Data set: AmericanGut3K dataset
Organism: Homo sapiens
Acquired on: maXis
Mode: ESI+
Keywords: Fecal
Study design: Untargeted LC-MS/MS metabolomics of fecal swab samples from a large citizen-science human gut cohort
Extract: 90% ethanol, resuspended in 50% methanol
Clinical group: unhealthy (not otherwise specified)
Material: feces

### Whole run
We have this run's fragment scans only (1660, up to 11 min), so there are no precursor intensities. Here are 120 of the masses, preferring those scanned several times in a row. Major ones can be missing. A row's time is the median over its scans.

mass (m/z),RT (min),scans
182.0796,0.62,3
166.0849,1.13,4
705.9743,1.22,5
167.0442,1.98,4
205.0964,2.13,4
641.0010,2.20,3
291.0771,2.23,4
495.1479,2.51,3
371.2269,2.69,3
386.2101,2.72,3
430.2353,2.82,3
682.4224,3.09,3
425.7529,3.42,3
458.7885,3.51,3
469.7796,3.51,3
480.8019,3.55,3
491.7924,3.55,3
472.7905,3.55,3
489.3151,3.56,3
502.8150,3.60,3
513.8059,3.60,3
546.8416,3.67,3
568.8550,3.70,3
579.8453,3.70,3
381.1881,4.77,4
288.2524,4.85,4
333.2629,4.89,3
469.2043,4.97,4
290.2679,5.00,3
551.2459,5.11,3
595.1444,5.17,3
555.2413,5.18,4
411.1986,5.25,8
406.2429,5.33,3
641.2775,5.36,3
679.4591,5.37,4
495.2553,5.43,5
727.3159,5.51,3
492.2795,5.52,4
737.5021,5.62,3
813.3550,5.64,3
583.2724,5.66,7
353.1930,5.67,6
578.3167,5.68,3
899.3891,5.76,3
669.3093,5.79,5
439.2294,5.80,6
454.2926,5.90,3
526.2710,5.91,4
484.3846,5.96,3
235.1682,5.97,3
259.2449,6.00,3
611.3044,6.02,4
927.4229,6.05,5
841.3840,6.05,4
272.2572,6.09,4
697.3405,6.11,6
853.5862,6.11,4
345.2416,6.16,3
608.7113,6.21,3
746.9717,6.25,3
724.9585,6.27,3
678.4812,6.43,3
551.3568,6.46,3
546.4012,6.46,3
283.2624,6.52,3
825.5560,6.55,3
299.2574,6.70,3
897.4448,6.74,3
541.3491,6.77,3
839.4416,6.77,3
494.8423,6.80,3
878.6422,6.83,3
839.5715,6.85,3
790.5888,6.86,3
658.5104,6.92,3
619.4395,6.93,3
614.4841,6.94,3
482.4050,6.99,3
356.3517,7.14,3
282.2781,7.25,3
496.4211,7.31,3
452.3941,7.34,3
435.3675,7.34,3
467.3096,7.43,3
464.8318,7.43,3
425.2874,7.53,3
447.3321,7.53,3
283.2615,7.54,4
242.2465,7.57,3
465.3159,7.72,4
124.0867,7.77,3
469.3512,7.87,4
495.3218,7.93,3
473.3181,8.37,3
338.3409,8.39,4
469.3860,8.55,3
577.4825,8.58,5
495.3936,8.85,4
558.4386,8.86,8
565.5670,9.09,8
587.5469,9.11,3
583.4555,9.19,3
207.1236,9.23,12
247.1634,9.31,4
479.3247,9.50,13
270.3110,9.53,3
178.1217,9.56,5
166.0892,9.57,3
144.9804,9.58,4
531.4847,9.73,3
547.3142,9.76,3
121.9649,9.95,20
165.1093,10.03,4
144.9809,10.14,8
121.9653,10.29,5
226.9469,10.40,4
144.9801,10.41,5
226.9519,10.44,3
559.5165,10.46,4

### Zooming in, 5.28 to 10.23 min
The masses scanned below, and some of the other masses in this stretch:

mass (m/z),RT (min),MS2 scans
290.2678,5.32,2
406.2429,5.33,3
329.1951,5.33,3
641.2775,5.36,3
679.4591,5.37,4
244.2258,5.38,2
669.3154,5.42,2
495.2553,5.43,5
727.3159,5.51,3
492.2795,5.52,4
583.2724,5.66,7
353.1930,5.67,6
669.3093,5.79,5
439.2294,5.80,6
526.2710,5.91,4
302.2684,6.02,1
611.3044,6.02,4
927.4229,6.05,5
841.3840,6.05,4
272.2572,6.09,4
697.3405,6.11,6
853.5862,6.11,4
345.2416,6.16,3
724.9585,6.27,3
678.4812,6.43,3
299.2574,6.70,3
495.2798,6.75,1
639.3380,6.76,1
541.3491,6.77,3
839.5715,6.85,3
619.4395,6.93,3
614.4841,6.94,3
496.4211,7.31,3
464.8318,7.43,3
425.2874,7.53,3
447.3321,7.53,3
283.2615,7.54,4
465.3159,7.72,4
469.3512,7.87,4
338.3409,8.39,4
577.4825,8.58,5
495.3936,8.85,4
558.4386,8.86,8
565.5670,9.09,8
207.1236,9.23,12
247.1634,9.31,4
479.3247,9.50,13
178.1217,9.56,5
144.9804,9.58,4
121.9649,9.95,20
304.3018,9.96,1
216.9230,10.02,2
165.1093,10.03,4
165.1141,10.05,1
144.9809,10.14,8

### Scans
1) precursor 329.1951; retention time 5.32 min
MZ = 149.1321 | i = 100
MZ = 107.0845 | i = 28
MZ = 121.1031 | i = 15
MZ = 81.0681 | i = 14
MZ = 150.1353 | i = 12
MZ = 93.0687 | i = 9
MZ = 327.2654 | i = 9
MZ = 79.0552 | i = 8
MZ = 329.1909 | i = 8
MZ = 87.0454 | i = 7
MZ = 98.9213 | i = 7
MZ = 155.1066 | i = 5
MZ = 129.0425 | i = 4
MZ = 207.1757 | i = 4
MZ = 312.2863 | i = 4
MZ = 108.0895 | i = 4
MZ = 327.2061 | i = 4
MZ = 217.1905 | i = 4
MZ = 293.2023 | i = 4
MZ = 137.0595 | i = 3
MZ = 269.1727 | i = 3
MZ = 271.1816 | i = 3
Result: Likely formula C17H28O6 ([M+H]+, ion C17H29O6+). This scan alone may not settle the call. Confidence 0.85.
Fragment ions:
  m/z 93.0687 C7H9+
  m/z 107.0845 C8H11+
  m/z 149.1321 C11H17+ (C6H12O6 lost)
  m/z 155.1066 C9H15O2+ (C8H14O4 lost)

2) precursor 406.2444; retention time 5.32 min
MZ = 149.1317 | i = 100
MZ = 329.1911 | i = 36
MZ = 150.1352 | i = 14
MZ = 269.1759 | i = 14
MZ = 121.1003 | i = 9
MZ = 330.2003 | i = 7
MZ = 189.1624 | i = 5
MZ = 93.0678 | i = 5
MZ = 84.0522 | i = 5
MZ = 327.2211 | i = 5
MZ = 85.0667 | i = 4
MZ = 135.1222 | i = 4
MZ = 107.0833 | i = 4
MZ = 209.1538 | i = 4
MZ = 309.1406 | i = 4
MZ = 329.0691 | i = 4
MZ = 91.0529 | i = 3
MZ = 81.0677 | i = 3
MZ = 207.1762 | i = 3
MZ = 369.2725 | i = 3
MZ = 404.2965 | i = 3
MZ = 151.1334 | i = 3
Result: Tentative composition C19H36NO8+. This scan alone may not settle the call. Confidence 0.87.
Fragment ions:
  m/z 121.1003 C9H13+
  m/z 149.1317 C11H17+
  m/z 189.1624 C14H21+
  m/z 269.1759 C15H25O4+ (C4H11NO4 lost)

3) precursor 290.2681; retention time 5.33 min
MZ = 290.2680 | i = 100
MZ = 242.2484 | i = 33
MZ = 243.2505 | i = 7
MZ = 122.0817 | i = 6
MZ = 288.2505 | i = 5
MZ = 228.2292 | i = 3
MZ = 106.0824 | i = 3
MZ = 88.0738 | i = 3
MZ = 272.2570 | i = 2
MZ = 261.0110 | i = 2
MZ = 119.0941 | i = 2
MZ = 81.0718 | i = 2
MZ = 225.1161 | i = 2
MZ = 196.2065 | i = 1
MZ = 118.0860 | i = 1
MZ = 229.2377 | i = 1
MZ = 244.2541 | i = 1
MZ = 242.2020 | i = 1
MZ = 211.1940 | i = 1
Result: The ion is C16H36NO3+. This scan alone may not settle the call. Confidence 0.95.
Fragment ions:
  m/z 122.0817 C4H12NO3+ (C12H24 lost)
  m/z 242.2484 C15H32NO+ (CH4O2 lost)
  m/z 272.2570 C16H34NO2+ (H2O lost)
  m/z 290.2680 C16H36NO3+ precursor

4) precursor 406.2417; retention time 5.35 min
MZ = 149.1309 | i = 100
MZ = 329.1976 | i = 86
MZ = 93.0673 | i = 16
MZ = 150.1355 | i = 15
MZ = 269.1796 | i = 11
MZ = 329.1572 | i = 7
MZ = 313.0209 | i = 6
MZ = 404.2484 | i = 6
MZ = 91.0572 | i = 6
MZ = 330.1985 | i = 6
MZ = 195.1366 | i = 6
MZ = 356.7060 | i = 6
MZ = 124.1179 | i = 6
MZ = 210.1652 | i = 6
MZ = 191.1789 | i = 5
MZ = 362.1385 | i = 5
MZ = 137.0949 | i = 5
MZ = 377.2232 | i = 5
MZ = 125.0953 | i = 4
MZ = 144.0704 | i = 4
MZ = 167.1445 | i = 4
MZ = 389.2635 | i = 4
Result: Tentative composition C19H36NO8+. This scan alone may not settle the call. Much of the strong signal is not assigned to this ion.

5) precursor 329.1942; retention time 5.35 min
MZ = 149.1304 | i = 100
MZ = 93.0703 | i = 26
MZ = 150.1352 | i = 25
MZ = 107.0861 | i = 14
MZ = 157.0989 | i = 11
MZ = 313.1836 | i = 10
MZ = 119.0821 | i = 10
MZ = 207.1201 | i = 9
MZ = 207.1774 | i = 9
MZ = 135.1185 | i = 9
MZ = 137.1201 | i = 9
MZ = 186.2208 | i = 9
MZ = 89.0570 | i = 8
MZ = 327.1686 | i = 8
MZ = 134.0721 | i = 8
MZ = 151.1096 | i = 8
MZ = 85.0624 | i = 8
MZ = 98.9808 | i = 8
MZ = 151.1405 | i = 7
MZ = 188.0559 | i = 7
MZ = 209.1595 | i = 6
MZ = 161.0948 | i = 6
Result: The ion is C17H29O6+. This scan alone may not settle the call. Much of the strong signal is not assigned to this ion.

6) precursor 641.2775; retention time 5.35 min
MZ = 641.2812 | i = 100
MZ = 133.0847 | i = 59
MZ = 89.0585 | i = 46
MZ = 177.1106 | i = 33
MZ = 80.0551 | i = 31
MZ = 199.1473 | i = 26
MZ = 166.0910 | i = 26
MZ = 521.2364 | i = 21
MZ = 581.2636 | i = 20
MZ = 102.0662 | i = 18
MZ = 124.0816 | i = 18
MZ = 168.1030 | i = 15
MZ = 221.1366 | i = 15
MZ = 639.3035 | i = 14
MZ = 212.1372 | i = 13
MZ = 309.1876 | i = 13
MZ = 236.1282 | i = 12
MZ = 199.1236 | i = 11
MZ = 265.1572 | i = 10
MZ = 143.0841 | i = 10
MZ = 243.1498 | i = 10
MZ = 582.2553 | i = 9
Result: By mass alone: 89.0585 C4H9O2+. No confident formula. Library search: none.

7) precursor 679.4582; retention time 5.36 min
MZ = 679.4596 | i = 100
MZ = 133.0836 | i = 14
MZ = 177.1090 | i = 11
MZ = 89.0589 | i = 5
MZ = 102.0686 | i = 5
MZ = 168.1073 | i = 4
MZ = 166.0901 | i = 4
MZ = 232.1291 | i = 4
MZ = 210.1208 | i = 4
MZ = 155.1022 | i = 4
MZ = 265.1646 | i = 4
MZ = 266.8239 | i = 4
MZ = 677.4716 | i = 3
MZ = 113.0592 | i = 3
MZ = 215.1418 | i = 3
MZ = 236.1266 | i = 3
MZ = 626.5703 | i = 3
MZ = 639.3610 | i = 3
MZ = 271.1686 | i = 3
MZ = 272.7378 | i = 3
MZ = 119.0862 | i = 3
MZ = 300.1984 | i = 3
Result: Tentative composition C33H68NaO12+. This ion alone may not settle the call.

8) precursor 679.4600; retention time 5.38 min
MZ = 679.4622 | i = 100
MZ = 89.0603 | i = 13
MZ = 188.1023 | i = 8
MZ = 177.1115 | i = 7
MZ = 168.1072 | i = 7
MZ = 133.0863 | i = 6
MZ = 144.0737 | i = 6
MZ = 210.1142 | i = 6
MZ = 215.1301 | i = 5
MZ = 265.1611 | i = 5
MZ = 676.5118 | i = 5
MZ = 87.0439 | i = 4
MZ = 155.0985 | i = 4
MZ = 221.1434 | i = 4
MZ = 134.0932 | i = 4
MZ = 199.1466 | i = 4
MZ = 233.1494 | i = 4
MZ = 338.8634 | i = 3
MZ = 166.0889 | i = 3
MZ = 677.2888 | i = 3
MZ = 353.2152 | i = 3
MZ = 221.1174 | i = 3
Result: Tentative composition C33H68NaO12+. This ion alone may not settle the call.

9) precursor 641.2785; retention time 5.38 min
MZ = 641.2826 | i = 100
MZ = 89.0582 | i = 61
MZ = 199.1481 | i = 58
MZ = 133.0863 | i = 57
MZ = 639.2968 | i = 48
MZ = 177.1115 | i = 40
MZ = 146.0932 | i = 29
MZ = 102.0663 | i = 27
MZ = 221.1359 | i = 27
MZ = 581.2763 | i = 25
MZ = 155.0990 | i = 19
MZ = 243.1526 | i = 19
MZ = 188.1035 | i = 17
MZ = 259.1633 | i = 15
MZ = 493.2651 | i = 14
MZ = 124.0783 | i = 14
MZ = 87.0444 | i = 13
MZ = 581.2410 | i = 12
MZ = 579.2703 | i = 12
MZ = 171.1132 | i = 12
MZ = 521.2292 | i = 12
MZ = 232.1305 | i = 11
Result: By mass alone: 87.0444 C4H7O2+. No confident formula. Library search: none.

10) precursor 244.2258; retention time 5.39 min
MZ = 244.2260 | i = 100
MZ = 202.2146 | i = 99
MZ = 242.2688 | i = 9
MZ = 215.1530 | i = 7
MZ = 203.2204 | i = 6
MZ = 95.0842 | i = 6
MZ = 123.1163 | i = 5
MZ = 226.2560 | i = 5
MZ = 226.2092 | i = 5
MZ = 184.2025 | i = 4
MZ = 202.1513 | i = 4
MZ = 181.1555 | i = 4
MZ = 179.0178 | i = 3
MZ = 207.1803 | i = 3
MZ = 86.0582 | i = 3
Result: The ion is C14H30NO2+. This scan alone may not settle the call.

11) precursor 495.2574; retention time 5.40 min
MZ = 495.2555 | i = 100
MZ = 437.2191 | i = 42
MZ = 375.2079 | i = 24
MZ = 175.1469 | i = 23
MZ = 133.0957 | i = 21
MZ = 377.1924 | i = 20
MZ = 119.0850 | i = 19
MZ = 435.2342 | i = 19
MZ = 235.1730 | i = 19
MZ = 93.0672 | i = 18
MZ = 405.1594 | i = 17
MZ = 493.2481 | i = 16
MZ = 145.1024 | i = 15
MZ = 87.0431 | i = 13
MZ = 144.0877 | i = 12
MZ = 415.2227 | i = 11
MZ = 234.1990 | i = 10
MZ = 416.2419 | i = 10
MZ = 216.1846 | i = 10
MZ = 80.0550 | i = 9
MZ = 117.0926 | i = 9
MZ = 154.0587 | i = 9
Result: Tentative composition C24H40NaO9+. This scan alone may not settle the call.

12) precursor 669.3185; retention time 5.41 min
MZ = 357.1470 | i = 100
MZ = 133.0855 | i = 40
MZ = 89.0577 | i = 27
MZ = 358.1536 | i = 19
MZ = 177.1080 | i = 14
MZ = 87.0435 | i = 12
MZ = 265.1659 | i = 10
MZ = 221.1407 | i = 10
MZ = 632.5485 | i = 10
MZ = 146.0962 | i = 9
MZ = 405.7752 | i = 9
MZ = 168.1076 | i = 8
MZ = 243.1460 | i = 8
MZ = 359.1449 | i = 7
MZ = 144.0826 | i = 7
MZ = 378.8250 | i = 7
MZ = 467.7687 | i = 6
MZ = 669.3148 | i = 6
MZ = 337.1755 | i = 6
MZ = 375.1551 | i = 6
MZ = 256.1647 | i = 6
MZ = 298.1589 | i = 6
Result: By mass alone: 146.0962 C10H12N+, 87.0435 C4H7O2+. No confident formula. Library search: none.

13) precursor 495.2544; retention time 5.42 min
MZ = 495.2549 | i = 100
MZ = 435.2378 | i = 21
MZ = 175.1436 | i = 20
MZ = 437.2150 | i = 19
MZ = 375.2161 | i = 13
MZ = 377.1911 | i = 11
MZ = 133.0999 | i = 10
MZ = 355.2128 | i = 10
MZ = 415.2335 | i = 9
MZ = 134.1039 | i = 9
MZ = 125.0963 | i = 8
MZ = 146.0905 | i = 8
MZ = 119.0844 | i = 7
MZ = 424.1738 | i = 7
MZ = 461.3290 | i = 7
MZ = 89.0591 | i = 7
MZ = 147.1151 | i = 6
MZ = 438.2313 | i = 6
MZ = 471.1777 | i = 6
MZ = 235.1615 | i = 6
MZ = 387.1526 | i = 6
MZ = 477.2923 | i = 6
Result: Tentative composition C24H40NaO9+. This scan alone may not settle the call.

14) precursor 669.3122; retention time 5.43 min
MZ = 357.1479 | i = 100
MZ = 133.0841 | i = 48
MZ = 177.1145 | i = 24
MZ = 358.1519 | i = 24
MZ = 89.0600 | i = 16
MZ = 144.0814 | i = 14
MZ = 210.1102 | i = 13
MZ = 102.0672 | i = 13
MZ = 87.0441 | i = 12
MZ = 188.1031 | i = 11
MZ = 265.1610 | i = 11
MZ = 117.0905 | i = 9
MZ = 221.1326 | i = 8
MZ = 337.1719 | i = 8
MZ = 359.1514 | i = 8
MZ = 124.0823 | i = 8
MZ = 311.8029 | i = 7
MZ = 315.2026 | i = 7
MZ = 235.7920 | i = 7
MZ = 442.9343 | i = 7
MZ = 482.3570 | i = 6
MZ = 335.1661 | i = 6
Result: By mass alone: 144.0814 C10H10N+, 89.0600 C4H9O2+, 87.0441 C4H7O2+. No confident formula. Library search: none.

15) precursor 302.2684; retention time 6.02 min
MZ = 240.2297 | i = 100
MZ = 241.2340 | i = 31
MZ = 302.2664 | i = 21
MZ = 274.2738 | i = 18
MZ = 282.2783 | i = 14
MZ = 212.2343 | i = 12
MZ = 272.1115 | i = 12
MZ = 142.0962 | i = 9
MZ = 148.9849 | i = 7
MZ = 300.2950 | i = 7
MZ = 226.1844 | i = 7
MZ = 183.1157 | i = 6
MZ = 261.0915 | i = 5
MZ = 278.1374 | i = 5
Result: The ion is C17H36NO3+. This scan alone may not settle the call. Much of the strong signal is not assigned to this ion.

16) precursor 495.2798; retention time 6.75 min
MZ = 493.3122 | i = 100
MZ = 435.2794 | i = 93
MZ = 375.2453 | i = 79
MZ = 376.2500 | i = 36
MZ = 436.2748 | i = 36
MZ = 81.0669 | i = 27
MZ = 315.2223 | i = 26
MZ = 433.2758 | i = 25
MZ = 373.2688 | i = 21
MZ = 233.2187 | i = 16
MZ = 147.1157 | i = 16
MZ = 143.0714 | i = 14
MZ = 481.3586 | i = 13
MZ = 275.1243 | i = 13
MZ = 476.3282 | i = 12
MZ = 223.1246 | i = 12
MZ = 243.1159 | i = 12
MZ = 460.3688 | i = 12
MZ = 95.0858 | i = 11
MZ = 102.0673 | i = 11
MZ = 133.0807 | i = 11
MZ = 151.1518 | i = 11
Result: By mass alone: 147.1157 C11H15+, 95.0858 C7H11+. No confident formula. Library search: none.

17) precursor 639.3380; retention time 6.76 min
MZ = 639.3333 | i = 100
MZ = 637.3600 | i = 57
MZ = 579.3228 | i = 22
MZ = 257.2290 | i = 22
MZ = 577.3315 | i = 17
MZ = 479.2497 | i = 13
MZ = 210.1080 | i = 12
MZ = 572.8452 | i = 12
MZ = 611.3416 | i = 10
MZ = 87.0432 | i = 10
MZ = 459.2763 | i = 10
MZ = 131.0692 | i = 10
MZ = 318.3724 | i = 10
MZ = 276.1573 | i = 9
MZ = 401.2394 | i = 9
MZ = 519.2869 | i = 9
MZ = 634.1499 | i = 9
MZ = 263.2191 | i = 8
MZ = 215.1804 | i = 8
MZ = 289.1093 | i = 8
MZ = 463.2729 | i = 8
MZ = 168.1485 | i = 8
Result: Tentative composition C31H52NaO12+. This scan alone may not settle the call.

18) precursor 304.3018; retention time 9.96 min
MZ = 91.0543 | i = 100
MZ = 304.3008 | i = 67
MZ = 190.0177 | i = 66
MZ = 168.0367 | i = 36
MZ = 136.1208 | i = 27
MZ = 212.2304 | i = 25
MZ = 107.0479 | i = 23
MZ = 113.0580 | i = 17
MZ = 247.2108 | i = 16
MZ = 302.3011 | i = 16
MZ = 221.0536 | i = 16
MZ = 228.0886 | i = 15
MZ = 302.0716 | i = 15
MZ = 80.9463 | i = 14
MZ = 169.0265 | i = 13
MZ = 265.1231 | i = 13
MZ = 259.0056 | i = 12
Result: Tentative composition C21H38N+. This scan alone may not settle the call. Much of the strong signal is not assigned to this ion.

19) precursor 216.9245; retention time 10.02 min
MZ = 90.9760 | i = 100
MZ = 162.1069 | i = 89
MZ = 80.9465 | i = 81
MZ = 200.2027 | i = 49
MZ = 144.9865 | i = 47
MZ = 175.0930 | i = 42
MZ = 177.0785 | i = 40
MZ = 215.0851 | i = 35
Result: Reads as salt cluster ion (C2O2ClF3Na3+). This scan alone may not settle the call. Confidence 0.95.

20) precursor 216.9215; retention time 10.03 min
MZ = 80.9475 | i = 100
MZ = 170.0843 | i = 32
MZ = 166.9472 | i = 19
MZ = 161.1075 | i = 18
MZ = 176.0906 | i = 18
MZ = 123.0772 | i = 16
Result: Reads as salt cluster ion (C2H2O4ClNa4+). This scan alone may not settle the call. Confidence 0.95.

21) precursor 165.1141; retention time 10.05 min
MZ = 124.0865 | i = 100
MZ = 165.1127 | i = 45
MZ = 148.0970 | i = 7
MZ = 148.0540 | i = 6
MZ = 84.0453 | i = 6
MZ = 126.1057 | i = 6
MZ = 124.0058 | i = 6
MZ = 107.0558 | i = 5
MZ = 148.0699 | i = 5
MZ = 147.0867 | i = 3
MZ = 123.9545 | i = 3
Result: Tentative composition C8H13N4+. This scan alone may not settle the call. Confidence 0.85.
Fragment ions:
  m/z 124.0865 C6H10N3+ (C2H3N lost)
  m/z 165.1127 C8H13N4+ precursor

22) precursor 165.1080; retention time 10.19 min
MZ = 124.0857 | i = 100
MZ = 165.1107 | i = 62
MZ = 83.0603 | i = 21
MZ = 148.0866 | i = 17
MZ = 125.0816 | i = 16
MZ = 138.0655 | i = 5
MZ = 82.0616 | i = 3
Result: No confident formula. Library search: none.

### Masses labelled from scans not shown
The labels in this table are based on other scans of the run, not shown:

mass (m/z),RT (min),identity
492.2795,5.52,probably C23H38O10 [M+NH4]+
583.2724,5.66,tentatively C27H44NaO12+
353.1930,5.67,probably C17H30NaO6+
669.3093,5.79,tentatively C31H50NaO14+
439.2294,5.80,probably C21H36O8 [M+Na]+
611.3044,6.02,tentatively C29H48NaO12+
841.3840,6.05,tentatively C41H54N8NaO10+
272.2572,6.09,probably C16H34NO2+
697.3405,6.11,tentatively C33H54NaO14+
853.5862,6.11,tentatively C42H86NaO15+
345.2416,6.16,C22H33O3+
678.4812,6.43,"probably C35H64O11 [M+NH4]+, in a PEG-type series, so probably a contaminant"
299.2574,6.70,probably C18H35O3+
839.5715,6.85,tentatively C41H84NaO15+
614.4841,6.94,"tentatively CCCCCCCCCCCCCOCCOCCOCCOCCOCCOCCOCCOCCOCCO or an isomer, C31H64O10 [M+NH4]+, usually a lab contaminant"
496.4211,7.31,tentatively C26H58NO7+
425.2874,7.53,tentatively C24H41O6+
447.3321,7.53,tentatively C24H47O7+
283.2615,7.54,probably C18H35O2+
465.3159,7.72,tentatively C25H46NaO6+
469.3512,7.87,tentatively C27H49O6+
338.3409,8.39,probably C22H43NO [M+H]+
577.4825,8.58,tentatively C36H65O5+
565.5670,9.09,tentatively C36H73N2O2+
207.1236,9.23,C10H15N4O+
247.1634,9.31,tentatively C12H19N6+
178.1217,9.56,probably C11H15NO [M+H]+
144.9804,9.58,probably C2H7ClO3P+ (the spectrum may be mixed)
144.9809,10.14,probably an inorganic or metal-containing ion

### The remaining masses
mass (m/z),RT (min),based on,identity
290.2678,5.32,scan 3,probably C16H36NO3+
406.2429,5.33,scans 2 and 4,tentatively C19H36NO8+
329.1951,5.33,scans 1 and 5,probably C17H28O6 [M+H]+
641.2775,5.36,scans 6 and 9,no label
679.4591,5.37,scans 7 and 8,tentatively C33H68NaO12+
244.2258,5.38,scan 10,probably C14H30NO2+
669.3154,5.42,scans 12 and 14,no label
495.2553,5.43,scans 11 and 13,tentatively C24H40NaO9+
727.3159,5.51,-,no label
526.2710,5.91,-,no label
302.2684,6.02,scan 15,probably C17H36NO3+ (the spectrum may be mixed)
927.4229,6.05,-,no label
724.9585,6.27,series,"likely a PEG-type polymer or detergent, one of a series 44.026 Da apart in neutral mass"
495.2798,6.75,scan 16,no label
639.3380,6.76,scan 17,tentatively C31H52NaO12+
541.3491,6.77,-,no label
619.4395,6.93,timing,"probably [M+Na]+ of the molecule that gives 614.4841 (tentatively CCCCCCCCCCCCCOCCOCCOCCOCCOCCOCCOCCOCCOCCO or an isomer), usually a lab contaminant"
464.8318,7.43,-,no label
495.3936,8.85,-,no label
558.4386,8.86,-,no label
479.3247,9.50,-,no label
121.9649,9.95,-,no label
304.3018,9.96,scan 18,tentatively C21H38N+ (the spectrum may be mixed)
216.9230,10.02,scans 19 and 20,probably a salt cluster ion
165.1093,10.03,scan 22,no label
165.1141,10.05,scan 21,tentatively C8H13N4+

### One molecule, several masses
- At 6.94 min, 2 masses probably come from one molecule, tentatively CCCCCCCCCCCCCOCCOCCOCCOCCOCCOCCOCCOCCOCCO or an isomer (C31H64O10), usually a lab contaminant: 614.4841 [M+NH4]+ and 619.4395 [M+Na]+.